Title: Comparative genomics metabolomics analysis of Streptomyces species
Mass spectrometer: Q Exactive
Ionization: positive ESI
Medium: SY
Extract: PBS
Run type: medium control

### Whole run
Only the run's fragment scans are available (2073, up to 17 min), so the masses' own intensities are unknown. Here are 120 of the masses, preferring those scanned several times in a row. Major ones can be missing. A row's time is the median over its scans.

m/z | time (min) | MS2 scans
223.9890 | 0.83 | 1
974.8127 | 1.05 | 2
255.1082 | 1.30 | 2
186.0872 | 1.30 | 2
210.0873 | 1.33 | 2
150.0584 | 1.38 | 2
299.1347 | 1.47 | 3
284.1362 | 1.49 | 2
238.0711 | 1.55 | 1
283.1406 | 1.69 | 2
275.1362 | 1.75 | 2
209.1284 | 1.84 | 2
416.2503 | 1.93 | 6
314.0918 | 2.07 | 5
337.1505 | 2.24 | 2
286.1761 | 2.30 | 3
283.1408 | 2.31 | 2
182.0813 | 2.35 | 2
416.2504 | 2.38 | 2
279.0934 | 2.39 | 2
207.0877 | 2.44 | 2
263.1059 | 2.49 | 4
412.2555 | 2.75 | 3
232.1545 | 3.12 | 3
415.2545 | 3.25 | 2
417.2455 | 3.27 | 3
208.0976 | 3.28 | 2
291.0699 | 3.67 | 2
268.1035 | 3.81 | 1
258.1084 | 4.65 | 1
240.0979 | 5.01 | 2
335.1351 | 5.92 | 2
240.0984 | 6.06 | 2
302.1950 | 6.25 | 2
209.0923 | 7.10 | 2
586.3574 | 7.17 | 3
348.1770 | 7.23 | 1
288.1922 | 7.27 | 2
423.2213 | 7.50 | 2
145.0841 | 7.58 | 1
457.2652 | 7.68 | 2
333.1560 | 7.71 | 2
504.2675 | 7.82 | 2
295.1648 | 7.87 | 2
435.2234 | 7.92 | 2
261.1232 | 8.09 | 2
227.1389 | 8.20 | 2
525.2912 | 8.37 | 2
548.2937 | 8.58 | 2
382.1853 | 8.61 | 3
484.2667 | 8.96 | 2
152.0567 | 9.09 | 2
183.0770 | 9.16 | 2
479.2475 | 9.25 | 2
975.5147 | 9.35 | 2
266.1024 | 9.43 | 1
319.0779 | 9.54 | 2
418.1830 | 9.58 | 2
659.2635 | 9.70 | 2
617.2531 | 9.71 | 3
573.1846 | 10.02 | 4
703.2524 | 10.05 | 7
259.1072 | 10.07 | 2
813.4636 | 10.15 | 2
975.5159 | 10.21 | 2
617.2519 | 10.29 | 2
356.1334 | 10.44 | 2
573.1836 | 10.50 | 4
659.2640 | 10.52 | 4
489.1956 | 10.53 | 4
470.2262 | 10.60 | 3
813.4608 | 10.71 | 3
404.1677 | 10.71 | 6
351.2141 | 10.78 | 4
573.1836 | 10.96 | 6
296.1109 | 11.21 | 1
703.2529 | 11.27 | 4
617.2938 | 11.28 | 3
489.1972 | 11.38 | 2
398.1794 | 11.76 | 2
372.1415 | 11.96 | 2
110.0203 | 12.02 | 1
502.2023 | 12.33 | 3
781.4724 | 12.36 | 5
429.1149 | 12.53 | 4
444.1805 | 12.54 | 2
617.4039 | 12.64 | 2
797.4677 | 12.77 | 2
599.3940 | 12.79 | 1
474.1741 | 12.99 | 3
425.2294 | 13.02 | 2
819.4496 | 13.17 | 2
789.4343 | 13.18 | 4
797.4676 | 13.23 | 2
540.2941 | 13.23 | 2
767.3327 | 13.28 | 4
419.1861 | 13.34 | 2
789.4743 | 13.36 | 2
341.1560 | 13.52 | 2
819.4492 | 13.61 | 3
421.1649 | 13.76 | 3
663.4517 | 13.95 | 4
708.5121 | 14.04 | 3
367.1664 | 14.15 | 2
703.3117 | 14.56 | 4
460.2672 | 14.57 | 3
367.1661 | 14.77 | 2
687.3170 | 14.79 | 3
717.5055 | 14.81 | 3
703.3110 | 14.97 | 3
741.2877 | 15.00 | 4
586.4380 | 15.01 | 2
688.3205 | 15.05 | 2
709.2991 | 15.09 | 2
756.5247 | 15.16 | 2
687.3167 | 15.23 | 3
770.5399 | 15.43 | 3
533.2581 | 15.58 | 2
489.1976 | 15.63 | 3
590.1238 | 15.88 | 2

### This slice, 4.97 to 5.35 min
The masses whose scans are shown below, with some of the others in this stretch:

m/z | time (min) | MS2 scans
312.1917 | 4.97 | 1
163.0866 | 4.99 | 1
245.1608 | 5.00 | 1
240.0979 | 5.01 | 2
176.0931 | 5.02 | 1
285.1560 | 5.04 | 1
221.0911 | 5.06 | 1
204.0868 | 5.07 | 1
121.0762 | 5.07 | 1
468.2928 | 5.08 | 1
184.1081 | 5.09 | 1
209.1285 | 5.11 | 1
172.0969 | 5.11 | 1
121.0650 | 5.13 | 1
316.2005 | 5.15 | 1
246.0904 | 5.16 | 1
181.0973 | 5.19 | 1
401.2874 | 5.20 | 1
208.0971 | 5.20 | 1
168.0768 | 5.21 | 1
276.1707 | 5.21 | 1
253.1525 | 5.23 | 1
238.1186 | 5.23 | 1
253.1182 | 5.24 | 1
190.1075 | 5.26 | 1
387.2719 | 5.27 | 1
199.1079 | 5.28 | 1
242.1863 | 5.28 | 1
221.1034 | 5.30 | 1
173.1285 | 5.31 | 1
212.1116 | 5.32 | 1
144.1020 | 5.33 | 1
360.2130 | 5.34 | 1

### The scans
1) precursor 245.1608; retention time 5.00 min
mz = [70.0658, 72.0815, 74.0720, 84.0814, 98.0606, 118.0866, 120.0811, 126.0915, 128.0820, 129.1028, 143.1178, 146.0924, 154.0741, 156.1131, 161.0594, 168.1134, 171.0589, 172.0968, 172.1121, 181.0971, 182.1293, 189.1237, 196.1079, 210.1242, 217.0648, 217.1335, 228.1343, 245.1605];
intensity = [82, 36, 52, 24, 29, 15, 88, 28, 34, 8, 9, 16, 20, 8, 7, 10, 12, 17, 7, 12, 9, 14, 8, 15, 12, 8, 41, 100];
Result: Best ion formula, uncertain: C10H21N4O3+. Confidence 0.88.
Peaks: 70.0658 = C4H8N+ loss of C6H13N3O3; 72.0815 = C4H10N+ loss of C6H11N3O3; 84.0814 = C5H10N+ loss of C5H11N3O3; 98.0606 = C5H8NO+ loss of C5H13N3O2; 118.0866 = C5H12NO2+ loss of C5H9N3O; 120.0811 = C8H10N+; 126.0915 = C7H12NO+ loss of C3H9N3O2; 128.0820 = C5H10N3O+ loss of C5H11NO2; 129.1028 = C6H13N2O+ loss of C4H8N2O2; 143.1178 = C7H15N2O+ loss of C3H6N2O2; 146.0924 = C5H12N3O2+ loss of C5H9NO; 154.0741 = C7H10N2O2+•; 156.1131 = C7H14N3O+ loss of C3H7NO2; 168.1134 = C8H14N3O+ loss of C2H7NO2; 172.0968 = C8H14NO3+ loss of C2H7N3; 181.0971 = C9H13N2O2+; 182.1293 = C9H16N3O+ loss of CH5NO2; 189.1237 = C8H17N2O3+ loss of C2H4N2; 196.1079 = C9H14N3O2+; 210.1242 = C10H16N3O2+ loss of H2O + NH3; 228.1343 = C10H18N3O3+ loss of NH3; 245.1605 = C10H21N4O3+ precursor

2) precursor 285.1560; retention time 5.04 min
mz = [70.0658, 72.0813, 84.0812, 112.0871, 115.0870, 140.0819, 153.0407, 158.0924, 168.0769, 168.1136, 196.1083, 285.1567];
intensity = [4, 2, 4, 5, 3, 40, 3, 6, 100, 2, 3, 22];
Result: Best ion formula, uncertain: C12H21N4O4+. Confidence 0.76.
Peaks: 70.0658 = C4H8N+; 112.0871 = C5H10N3+ loss of C7H11NO4; 140.0819 = C6H10N3O+ loss of C6H11NO3; 158.0924 = C6H12N3O2+ loss of C6H9NO2; 168.0769 = C7H10N3O2+ loss of C5H11NO2; 285.1567 = C12H21N4O4+ precursor

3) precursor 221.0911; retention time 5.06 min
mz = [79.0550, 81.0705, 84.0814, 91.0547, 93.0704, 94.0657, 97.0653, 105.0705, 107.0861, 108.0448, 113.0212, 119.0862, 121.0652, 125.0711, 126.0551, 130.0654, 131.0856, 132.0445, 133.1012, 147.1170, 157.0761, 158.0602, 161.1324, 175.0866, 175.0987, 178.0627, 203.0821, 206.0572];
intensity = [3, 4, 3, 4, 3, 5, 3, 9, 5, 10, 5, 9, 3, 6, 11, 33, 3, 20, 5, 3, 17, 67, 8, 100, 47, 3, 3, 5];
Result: C11H13N2O3+; most likely C11H12N2O3 as [M+H]+. No structure assigned. Confidence 0.90.
Peaks: 81.0705 = C6H9+ loss of C5H4N2O3; 94.0657 = C6H8N+ loss of C5H5NO3; 105.0705 = C8H9+ loss of C3H4N2O3; 107.0861 = C8H11+ loss of C3H2N2O3; 108.0448 = C6H6NO+ loss of C5H7NO2; 119.0862 = C9H11+ loss of C2H2N2O3; 125.0711 = C6H9N2O+ loss of C5H4O2; 126.0551 = C6H8NO2+ loss of C5H5NO; 130.0654 = C9H8N+ loss of C2H5NO3; 132.0445 = C8H6NO+ loss of C3H7NO2; 133.1012 = C10H13+ loss of CN2O3; 157.0761 = C10H9N2+ loss of CH2O2 + H2O; 158.0602 = C10H8NO+ loss of CH5NO2; 175.0866 = C10H11N2O+ loss of CH2O2
Possible structures for C11H12N2O3 [M+H]+ (probability): Oxindolylalanine, NC(CC1C(=O)Nc2ccccc21)C(=O)O 0.49; O=C(O)C1CC2c3ccccc3NOC2N1 0.04; 2-(3-amino-2-oxo-3,4-dihydro-1H-quinolin-4-yl)acetic acid, NC1C(=O)Nc2ccccc2C1CC(=O)O 0.04; O=C(O)C1CC2(O)c3ccccc3NC2N1 0.03; none of these 0.40

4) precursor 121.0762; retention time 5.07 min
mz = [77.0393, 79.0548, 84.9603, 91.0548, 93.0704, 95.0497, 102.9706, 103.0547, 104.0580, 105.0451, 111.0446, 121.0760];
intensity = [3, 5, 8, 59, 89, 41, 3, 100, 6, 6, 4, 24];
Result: C7H9N2+; most likely C7H8N2 as [M+H]+. No structure assigned.

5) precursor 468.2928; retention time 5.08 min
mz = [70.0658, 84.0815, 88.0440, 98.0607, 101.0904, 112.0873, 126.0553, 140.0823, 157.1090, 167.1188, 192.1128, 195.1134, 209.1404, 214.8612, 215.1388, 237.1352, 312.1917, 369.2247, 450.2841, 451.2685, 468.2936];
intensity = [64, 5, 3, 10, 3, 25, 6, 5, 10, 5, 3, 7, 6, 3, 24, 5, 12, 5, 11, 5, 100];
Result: C21H38N7O5+; most likely C21H37N7O5 as [M+H]+. No structure assigned. Confidence 0.99. Class: Polypeptides.
Peaks: 70.0658 = C4H8N+; 84.0815 = C5H10N+; 98.0607 = C5H8NO+; 112.0873 = C5H10N3+; 126.0553 = C6H8NO2+; 140.0823 = C6H10N3O+; 157.1090 = C6H13N4O+; 167.1188 = C9H15N2O+; 192.1128 = C10H14N3O+; 195.1134 = C10H15N2O2+; 209.1404 = C10H17N4O+; 215.1388 = C10H19N2O3+; 237.1352 = C11H17N4O2+; 312.1917 = C15H26N3O4+ loss of C6H12N4O; 369.2247 = C16H29N6O4+ loss of C5H9NO; 450.2841 = C21H36N7O4+ loss of H2O; 451.2685 = C21H35N6O5+ loss of NH3; 468.2936 = C21H38N7O5+ precursor
Possible structures for C21H37N7O5 [M+H]+ (probability): CC(C)C(NC(=O)C1CCCN1C(=O)C1CCCN1C(=O)C(N)CCCNC(=N)N)C(=O)O (in silico) 0.21; none of these 0.79

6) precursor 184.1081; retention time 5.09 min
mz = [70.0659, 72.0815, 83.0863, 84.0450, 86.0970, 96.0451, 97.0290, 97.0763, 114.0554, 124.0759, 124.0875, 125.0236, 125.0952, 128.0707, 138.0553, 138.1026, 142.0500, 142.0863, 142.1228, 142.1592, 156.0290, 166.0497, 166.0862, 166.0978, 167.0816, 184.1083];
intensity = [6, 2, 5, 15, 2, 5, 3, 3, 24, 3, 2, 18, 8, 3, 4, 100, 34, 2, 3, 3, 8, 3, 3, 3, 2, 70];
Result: C8H14N3O2+; most likely C8H13N3O2 as [M+H]+. No structure assigned. Confidence 0.97.
Peaks: 70.0659 = C4H8N+ loss of C4H6N2O2; 83.0863 = C6H11+ loss of C2H3N3O2; 84.0450 = C4H6NO+ loss of C4H8N2O; 96.0451 = C5H6NO+ loss of C3H8N2O; 114.0554 = C5H8NO2+ loss of C3H6N2; 138.0553 = C7H8NO2+ loss of CH6N2; 138.1026 = C7H12N3+ loss of CH2O2; 184.1083 = C8H14N3O2+ precursor

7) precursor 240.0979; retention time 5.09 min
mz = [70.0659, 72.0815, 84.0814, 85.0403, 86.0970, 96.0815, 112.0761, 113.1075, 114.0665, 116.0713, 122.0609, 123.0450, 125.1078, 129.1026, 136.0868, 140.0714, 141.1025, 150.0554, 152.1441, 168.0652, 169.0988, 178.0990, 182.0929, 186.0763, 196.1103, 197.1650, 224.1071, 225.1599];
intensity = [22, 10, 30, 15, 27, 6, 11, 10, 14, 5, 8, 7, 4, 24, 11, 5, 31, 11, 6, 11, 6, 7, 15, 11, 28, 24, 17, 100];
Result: Fragments with one fitting formula: 141.1025 C7H13N2O+, 140.0714 C7H10NO2+, 136.0868 C7H10N3+, 129.1026 C6H13N2O+, 122.0609 C7H8NO+, 116.0713 C5H10NO2+, 114.0665 C4H8N3O+, 113.1075 C6H13N2+, 112.0761 C6H10NO+, 96.0815 C6H10N+, 86.0970 C5H12N+, 85.0403 C3H5N2O+, 84.0814 C5H10N+, 72.0815 C4H10N+. Formula: undetermined. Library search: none.

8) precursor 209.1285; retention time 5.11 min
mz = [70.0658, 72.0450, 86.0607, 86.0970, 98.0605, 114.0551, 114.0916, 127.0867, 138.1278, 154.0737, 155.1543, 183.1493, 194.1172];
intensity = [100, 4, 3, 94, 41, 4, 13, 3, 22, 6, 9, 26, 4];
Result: Composition C11H17N2O2+; not identified further. Confidence 0.99. Class: Carboxylic acids and derivatives.
Peaks: 70.0658 = C4H8N+ loss of C7H9NO2; 72.0450 = C3H6NO+ loss of C8H11NO; 86.0970 = C5H12N+ loss of C6H5NO2; 98.0605 = C5H8NO+ loss of C6H9NO; 114.0551 = C5H8NO2+ loss of C6H9N; 114.0916 = C6H12NO+ loss of C5H5NO; 138.1278 = C9H16N+ loss of C2HNO2

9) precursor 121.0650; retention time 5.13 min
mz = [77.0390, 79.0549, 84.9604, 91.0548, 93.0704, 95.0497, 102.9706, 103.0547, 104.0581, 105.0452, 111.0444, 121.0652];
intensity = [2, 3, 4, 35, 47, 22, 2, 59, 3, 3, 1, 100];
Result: Composition C8H9O+; not identified further. Confidence 1.00.
Peaks: 79.0549 = C6H7+ loss of C2H2O; 91.0548 = C7H7+ loss of CH2O; 93.0704 = C7H9+ loss of CO; 95.0497 = C6H7O+ loss of C2H2; 103.0547 = C8H7+ loss of H2O; 121.0652 = C8H9O+ precursor

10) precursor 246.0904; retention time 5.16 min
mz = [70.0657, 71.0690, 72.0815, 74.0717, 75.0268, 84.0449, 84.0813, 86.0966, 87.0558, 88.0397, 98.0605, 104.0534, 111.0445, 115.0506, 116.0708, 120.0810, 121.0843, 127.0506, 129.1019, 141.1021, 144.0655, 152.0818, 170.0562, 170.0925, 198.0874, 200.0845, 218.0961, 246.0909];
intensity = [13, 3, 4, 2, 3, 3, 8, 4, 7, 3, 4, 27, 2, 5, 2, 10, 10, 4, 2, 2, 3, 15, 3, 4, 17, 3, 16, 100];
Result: C9H16N3O3S+; most likely C9H15N3O3S as [M+H]+. No structure assigned. Confidence 0.78. Class: Carboxylic acids and derivatives.
Peaks: 70.0657 = C4H8N+ loss of C5H8N2O3S; 72.0815 = C4H10N+ loss of C5H6N2O3S; 75.0268 = C3H7S+ loss of C6H9N3O3; 84.0449 = C4H6NO+ loss of C5H10N2O2S; 84.0813 = C5H10N+ loss of C4H6N2O3S; 86.0966 = C5H12N+ loss of C4H4N2O3S; 87.0558 = C3H7N2O+ loss of C6H9NO2S; 88.0397 = C3H6NO2+ loss of C6H10N2OS; 98.0605 = C5H8NO+ loss of C4H8N2O2S; 104.0534 = C4H10NS+ loss of C5H6N2O3; 111.0445 = C6H7O2+ loss of C3H9N3OS; 115.0506 = C4H7N2O2+ loss of C5H9NOS; 116.0708 = C5H10NO2+ loss of C4H6N2OS; 120.0810 = C8H10N+ loss of CH6N2O3S; 127.0506 = C5H7N2O2+ loss of C4H9NOS; 129.1019 = C6H13N2O+ loss of C3H3NO2S; 141.1021 = C7H13N2O+ loss of C2H3NO2S; 144.0655 = C6H10NO3+ loss of C3H6N2S; 152.0818 = C7H10N3O+ loss of C2H6O2S; 170.0562 = C6H8N3O3+ loss of C3H8S; 170.0925 = C7H12N3O2+ loss of C2H4OS; 198.0874 = C8H12N3O3+ loss of CH4S; 218.0961 = C8H16N3O2S+ loss of CO; 246.0909 = C9H16N3O3S+ precursor

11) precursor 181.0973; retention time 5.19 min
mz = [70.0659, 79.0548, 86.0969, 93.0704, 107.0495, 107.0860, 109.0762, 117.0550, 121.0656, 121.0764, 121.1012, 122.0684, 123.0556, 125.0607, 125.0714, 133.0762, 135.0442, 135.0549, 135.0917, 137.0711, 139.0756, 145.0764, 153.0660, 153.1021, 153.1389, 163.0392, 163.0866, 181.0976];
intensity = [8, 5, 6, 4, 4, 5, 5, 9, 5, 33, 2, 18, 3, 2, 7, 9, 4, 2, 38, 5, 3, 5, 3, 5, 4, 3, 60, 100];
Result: Composition C9H13N2O2+; not identified further. Confidence 1.00.
Peaks: 70.0659 = C4H8N+ loss of C5H5NO2; 79.0548 = C6H7+ loss of C3H6N2O2; 93.0704 = C7H9+ loss of C2H4N2O2; 107.0495 = C7H7O+ loss of C2H6N2O; 107.0860 = C8H11+ loss of CH2N2O2; 109.0762 = C6H9N2+ loss of C3H4O2; 121.0656 = C8H9O+ loss of CH4N2O; 121.0764 = C7H9N2+ loss of C2H4O2; 123.0556 = C6H7N2O+ loss of C3H6O; 125.0607 = C7H9O2+ loss of C2H4N2; 125.0714 = C6H9N2O+ loss of C3H4O; 133.0762 = C8H9N2+ loss of CH4O2; 135.0442 = C8H7O2+ loss of CH6N2; 135.0917 = C8H11N2+ loss of CH2O2; 137.0711 = C7H9N2O+ loss of C2H4O; 139.0756 = C8H11O2+ loss of CH2N2; 145.0764 = C9H9N2+ loss of 2 H2O; 153.0660 = C7H9N2O2+ loss of C2H4; 153.1021 = C8H13N2O+ loss of CO; 163.0866 = C9H11N2O+ loss of H2O; 181.0976 = C9H13N2O2+ precursor

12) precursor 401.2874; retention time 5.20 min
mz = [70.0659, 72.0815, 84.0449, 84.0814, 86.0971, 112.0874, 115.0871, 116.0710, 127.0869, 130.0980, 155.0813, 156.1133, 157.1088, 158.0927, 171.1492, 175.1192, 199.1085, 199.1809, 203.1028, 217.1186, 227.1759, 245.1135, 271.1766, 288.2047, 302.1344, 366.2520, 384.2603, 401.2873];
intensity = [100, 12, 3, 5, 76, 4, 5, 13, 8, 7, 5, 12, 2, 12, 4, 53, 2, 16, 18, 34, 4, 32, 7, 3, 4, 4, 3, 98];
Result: [M+H]+ of C18H36N6O4: isoleucylleucylarginine, CCC(C)C(N)C(=O)NC(CC(C)C)C(=O)NC(CCCN=C(N)N)C(=O)O, or an isomer much like it. Confidence 0.94. Class: Polypeptides.
Peaks: 70.0659 = C4H8N+; 72.0815 = C4H10N+; 84.0814 = C5H10N+; 86.0971 = C5H12N+; 112.0874 = C5H10N3+; 115.0871 = C5H11N2O+; 116.0710 = C5H10NO2+; 127.0869 = C6H11N2O+; 130.0980 = C5H12N3O+; 155.0813 = C7H11N2O2+; 156.1133 = C7H14N3O+; 158.0927 = C6H12N3O2+; 175.1192 = C6H15N4O2+; 199.1809 = C11H23N2O+; 203.1028 = C8H15N2O4+ loss of C10H22N4; 217.1186 = C9H17N2O4+ loss of C9H20N4; 227.1759 = C12H23N2O2+ loss of C6H14N4O2; 271.1766 = C12H23N4O3+ loss of C6H14N2O; 366.2520 = C18H32N5O3+ loss of H2O + NH3; 401.2873 = C18H37N6O4+ precursor

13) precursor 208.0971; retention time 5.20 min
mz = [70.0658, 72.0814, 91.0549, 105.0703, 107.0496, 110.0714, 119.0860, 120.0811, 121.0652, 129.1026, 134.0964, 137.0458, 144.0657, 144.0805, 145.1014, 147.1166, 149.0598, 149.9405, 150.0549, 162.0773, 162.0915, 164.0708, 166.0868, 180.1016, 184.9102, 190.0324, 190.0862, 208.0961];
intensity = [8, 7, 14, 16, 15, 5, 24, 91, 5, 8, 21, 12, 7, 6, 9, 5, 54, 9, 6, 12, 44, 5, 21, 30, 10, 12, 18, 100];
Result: C11H14NO3+; most likely C11H13NO3 as [M+H]+. No structure assigned. Confidence 0.76.
Peaks: 70.0658 = C4H8N+ loss of C7H6O3; 72.0814 = C4H10N+ loss of C7H4O3; 91.0549 = C7H7+ loss of C4H7NO3; 105.0703 = C8H9+ loss of C3H5NO3; 107.0496 = C7H7O+ loss of C4H7NO2; 119.0860 = C9H11+ loss of C2H3NO3; 120.0811 = C8H10N+ loss of C3H4O3; 121.0652 = C8H9O+ loss of C3H5NO2; 134.0964 = C9H12N+ loss of C2H2O3; 144.0657 = C6H10NO3+ loss of C5H4; 144.0805 = C10H10N+ loss of CH2O2 + H2O; 149.0598 = C9H9O2+ loss of C2H5NO; 150.0549 = C8H8NO2+ loss of C3H6O; 162.0915 = C10H12NO+ loss of CH2O2; 164.0708 = C9H10NO2+ loss of C2H4O; 166.0868 = C9H12NO2+ loss of C2H2O; 180.1016 = C10H14NO2+ loss of CO; 190.0862 = C11H12NO2+ loss of H2O; 208.0961 = C11H14NO3+ precursor

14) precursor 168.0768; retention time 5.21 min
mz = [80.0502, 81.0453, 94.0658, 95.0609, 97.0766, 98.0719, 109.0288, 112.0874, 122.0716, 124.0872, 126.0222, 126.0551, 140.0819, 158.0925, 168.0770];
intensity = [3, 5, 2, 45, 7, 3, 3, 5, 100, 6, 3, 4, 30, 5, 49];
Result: C7H10N3O2+; most likely C7H9N3O2 as [M+H]+. No structure assigned. Confidence 0.94.
Peaks: 81.0453 = C4H5N2+ loss of C3H5NO2; 95.0609 = C5H7N2+ loss of C2H3NO2; 97.0766 = C5H9N2+ loss of C2HNO2; 112.0874 = C5H10N3+ loss of C2O2; 122.0716 = C6H8N3+ loss of CH2O2; 124.0872 = C6H10N3+ loss of CO2; 140.0819 = C6H10N3O+ loss of CO; 168.0770 = C7H10N3O2+ precursor
Possible structures for C7H9N3O2 [M+H]+ (probability): Spinacine, O=C(O)C1Cc2[nH]cnc2CN1 0.17; none of these 0.83

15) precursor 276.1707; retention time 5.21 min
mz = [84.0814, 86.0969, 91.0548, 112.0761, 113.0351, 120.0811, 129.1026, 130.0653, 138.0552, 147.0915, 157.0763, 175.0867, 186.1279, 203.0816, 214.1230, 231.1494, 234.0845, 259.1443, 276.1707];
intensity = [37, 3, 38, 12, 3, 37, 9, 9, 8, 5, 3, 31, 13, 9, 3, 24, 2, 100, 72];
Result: C15H22N3O2+; most likely C15H21N3O2 as [M+H]+. No structure assigned. Confidence 0.96. Class: Carboxylic acids and derivatives.
Peaks: 84.0814 = C5H10N+ loss of C10H12N2O2; 91.0548 = C7H7+ loss of C8H15N3O2; 112.0761 = C6H10NO+ loss of C9H12N2O; 120.0811 = C8H10N+ loss of C7H12N2O2; 129.1026 = C6H13N2O+ loss of C9H9NO; 130.0653 = C9H8N+ loss of C6H14N2O2; 138.0552 = C7H8NO2+ loss of C8H14N2; 147.0915 = C9H11N2+ loss of C6H11NO2; 175.0867 = C10H11N2O+ loss of C5H11NO; 186.1279 = C13H16N+ loss of C2H6N2O2; 203.0816 = C11H11N2O2+ loss of C4H11N; 231.1494 = C14H19N2O+ loss of CH3NO; 259.1443 = C15H19N2O2+ loss of NH3; 276.1707 = C15H22N3O2+ precursor
Possible structures for C15H21N3O2 [M+H]+ (probability): 3-(4-aminobutyl)-6-benzylpiperazine-2,5-dione, NCCCCC1NC(=O)C(Cc2ccccc2)NC1=O 0.17; CC(C)(N)CC1NC(=O)C(Cc2ccccc2)NC1=O (in silico) 0.05; none of these 0.78

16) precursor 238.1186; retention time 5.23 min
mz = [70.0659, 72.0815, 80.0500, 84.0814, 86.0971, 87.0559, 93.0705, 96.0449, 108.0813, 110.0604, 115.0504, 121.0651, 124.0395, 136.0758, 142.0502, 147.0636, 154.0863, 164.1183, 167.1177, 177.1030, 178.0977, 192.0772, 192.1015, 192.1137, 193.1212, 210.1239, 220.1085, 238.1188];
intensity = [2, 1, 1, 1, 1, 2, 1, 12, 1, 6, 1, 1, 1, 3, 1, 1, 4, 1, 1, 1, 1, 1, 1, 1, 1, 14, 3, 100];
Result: Best ion formula, uncertain: C11H16N3O3+. Confidence 0.52.
Peaks: 70.0659 = C4H8N+ loss of C7H8N2O3; 80.0500 = C5H6N+ loss of C6H10N2O3; 84.0814 = C5H10N+ loss of C6H6N2O3; 87.0559 = C3H7N2O+ loss of C8H9NO2; 93.0705 = C7H9+ loss of C4H7N3O3; 96.0449 = C5H6NO+ loss of C6H10N2O2; 108.0813 = C7H10N+ loss of C4H6N2O3; 110.0604 = C6H8NO+ loss of C5H8N2O2; 115.0504 = C4H7N2O2+ loss of C7H9NO; 121.0651 = C8H9O+ loss of C3H7N3O2; 124.0395 = C6H6NO2+ loss of C5H10N2O; 136.0758 = C8H10NO+ loss of C3H6N2O2; 142.0502 = C6H8NO3+ loss of C5H8N2; 154.0863 = C8H12NO2+ loss of C3H4N2O; 164.1183 = C9H14N3+ loss of C2H2O3; 167.1177 = C9H15N2O+ loss of C2HNO2; 178.0977 = C9H12N3O+ loss of C2H4O2; 192.0772 = C9H10N3O2+ loss of C2H6O; 192.1137 = C10H14N3O+ loss of CH2O2; 210.1239 = C10H16N3O2+ loss of CO; 220.1085 = C11H14N3O2+ loss of H2O; 238.1188 = C11H16N3O3+ precursor

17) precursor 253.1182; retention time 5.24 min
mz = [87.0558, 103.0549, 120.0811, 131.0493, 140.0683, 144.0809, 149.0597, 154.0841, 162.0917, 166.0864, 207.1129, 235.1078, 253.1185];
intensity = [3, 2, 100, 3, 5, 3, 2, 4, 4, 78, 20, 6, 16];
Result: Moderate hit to Ser-phe, NC(CO)C(=O)NC(Cc1ccccc1)C(=O)O; C12H16N2O4 as [M+H]+. The formula is firmer than the structure. (Organic acids and derivatives > Carboxylic acids and derivatives).
Peaks: 87.0558 = C3H7N2O+ loss of C9H10O3; 120.0811 = C8H10N+ loss of C4H7NO4; 131.0493 = C9H7O+ loss of C3H10N2O3; 144.0809 = C10H10N+ loss of C2H7NO4; 149.0597 = C9H9O2+ loss of C3H8N2O2; 162.0917 = C10H12NO+ loss of C2H5NO3; 166.0864 = C9H12NO2+ loss of C3H5NO2; 207.1129 = C11H15N2O2+ loss of CH2O2; 235.1078 = C12H15N2O3+ loss of H2O; 253.1185 = C12H17N2O4+ precursor

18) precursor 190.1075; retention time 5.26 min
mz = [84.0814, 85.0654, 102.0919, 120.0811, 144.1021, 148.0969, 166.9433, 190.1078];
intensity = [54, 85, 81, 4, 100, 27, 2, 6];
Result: Composition C8H16NO4+; not identified further. Confidence 1.00.
Peaks: 84.0814 = C5H10N+ loss of C3H6O4; 85.0654 = C5H9O+ loss of C3H7NO3; 102.0919 = C5H12NO+ loss of C3H4O3; 144.1021 = C7H14NO2+ loss of CH2O2; 148.0969 = C6H14NO3+ loss of C2H2O; 190.1078 = C8H16NO4+ precursor

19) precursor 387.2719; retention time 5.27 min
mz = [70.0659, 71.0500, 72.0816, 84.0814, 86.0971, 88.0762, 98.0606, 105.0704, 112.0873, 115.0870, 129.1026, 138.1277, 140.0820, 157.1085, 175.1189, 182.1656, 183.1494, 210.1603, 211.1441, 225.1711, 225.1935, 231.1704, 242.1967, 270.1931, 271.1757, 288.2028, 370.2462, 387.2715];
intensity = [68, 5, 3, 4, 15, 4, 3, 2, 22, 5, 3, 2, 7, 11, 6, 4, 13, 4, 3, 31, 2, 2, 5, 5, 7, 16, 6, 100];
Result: C17H35N6O4+; most likely C17H34N6O4 as [M+H]+. No structure assigned. Confidence 0.98.
Peaks: 70.0659 = C4H8N+; 71.0500 = C4H7O+; 72.0816 = C4H10N+; 84.0814 = C5H10N+; 86.0971 = C5H12N+; 88.0762 = C4H10NO+; 112.0873 = C5H10N3+; 115.0870 = C5H11N2O+; 129.1026 = C6H13N2O+; 140.0820 = C6H10N3O+; 157.1085 = C6H13N4O+; 175.1189 = C6H15N4O2+; 182.1656 = C10H20N3+; 183.1494 = C10H19N2O+; 210.1603 = C11H20N3O+ loss of C6H15N3O3; 211.1441 = C11H19N2O2+ loss of C6H16N4O2; 225.1711 = C11H21N4O+ loss of C6H14N2O3; 270.1931 = C12H24N5O2+ loss of C5H11NO2; 288.2028 = C12H26N5O3+ loss of C5H9NO; 370.2462 = C17H32N5O4+ loss of NH3; 387.2715 = C17H35N6O4+ precursor

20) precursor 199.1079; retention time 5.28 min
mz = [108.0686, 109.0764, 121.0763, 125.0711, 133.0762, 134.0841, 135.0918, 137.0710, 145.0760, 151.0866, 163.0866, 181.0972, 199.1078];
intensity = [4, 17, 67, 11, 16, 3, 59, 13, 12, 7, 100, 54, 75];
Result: C9H15N2O3+; most likely C9H14N2O3 as [M+H]+. No structure assigned. Confidence 0.99. Class: Diazines.
Peaks: 109.0764 = C6H9N2+ loss of C3H6O3; 121.0763 = C7H9N2+ loss of C2H6O3; 125.0711 = C6H9N2O+ loss of C3H6O2; 133.0762 = C8H9N2+; 135.0918 = C8H11N2+ loss of CH2O2 + H2O; 137.0710 = C7H9N2O+ loss of C2H6O2; 145.0760 = C9H9N2+ loss of 3 H2O; 151.0866 = C8H11N2O+ loss of CH4O2; 163.0866 = C9H11N2O+ loss of 2 H2O; 181.0972 = C9H13N2O2+ loss of H2O; 199.1078 = C9H15N2O3+ precursor
Possible structures for C9H14N2O3 [M+H]+ (probability): 2-Methyl-3-(2',3',4'-trihydroxybutyl)pyrazine, Cc1nccnc1CC(O)C(O)CO 0.26; 4-(6-methylpyrazin-2-yl)butane-1,2,3-triol, Cc1cncc(CC(O)C(O)CO)n1 0.22; none of these 0.52

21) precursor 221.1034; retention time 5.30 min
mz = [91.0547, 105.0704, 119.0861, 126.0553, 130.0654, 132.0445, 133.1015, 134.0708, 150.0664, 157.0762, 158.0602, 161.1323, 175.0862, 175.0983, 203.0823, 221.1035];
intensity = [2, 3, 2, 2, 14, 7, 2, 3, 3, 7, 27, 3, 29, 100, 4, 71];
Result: Best ion formula, uncertain: C10H13N4O2+. Confidence 0.68.
Peaks: 130.0654 = C9H8N+ loss of CH5N3O2; 132.0445 = C8H6NO+ loss of C2H7N3O; 175.0983 = C9H11N4+ loss of CH2O2; 221.1035 = C10H13N4O2+ precursor

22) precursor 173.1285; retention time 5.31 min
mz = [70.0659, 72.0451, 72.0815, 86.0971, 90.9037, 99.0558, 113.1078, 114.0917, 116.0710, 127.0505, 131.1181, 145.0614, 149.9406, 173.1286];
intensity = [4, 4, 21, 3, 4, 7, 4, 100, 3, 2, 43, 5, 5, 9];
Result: Putatively N-(4-acetamidobutyl)acetamide (C8H16N2O2, [M+H]+): C(CCCNC(C)=O)NC(C)=O. Class: Organic acids and derivatives > Carboxylic acids and derivatives.
Peaks: 70.0659 = C4H8N+ loss of C4H9NO2; 72.0451 = C3H6NO+ loss of C5H11NO; 72.0815 = C4H10N+ loss of C4H7NO2; 86.0971 = C5H12N+ loss of C3H5NO2; 113.1078 = C6H13N2+ loss of C2H4O2; 114.0917 = C6H12NO+ (*CCCCNC(C)=O); 116.0710 = C5H10NO2+ loss of C3H7N; 131.1181 = C6H15N2O+ loss of C2H2O; 173.1286 = C8H17N2O2+ precursor

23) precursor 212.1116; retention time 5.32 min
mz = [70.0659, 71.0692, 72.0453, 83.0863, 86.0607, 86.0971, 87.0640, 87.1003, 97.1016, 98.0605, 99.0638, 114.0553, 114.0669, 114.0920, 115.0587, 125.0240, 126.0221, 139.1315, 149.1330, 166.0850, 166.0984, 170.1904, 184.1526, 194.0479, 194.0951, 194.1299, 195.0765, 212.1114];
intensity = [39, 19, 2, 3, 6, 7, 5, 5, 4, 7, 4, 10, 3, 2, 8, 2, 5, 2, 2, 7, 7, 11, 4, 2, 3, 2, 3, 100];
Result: Fragments with one fitting formula: 98.0605 C5H8NO+, 97.1016 C7H13+, 86.0971 C5H12N+, 86.0607 C4H8NO+, 83.0863 C6H11+, 70.0659 C4H8N+. Formula: undetermined. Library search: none.

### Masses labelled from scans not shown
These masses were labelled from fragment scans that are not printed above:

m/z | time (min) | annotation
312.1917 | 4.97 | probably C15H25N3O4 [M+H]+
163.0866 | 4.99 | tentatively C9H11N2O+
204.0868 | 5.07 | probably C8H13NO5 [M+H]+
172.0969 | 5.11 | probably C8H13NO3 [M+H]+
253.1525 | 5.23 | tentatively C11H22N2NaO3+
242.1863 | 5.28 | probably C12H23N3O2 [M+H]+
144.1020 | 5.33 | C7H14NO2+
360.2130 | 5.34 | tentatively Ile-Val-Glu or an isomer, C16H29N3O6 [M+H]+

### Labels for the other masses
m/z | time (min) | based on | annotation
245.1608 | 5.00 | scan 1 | tentatively C10H21N4O3+
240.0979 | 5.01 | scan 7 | unlabelled
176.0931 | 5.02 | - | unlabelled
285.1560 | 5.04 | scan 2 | tentatively C12H21N4O4+
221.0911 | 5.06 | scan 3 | probably C11H12N2O3 [M+H]+
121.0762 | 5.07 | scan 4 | probably C7H8N2 [M+H]+
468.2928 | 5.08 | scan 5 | probably C21H37N7O5 [M+H]+
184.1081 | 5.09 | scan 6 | probably C8H13N3O2 [M+H]+
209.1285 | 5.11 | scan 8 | C11H17N2O2+
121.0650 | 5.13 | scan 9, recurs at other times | C8H9O+ (perhaps background, or a peak's tail)
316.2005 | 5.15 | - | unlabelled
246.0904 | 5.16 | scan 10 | probably C9H15N3O3S [M+H]+
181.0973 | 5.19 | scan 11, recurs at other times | C9H13N2O2+ (perhaps background, or a peak's tail)
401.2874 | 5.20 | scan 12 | isoleucylleucylarginine or an isomer, C18H36N6O4 [M+H]+
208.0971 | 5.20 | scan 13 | probably C11H13NO3 [M+H]+
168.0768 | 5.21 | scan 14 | probably C7H9N3O2 [M+H]+
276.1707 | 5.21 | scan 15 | probably C15H21N3O2 [M+H]+
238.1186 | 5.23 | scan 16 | tentatively C11H16N3O3+
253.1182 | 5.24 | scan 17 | tentatively Ser-phe or an isomer, C12H16N2O4 [M+H]+
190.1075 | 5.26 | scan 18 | C8H16NO4+
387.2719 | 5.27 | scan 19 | probably C17H34N6O4 [M+H]+
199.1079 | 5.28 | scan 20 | probably C9H14N2O3 [M+H]+
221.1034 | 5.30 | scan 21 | tentatively C10H13N4O2+
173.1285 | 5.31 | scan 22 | putatively N-(4-acetamidobutyl)acetamide, C8H16N2O2 [M+H]+
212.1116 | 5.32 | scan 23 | unlabelled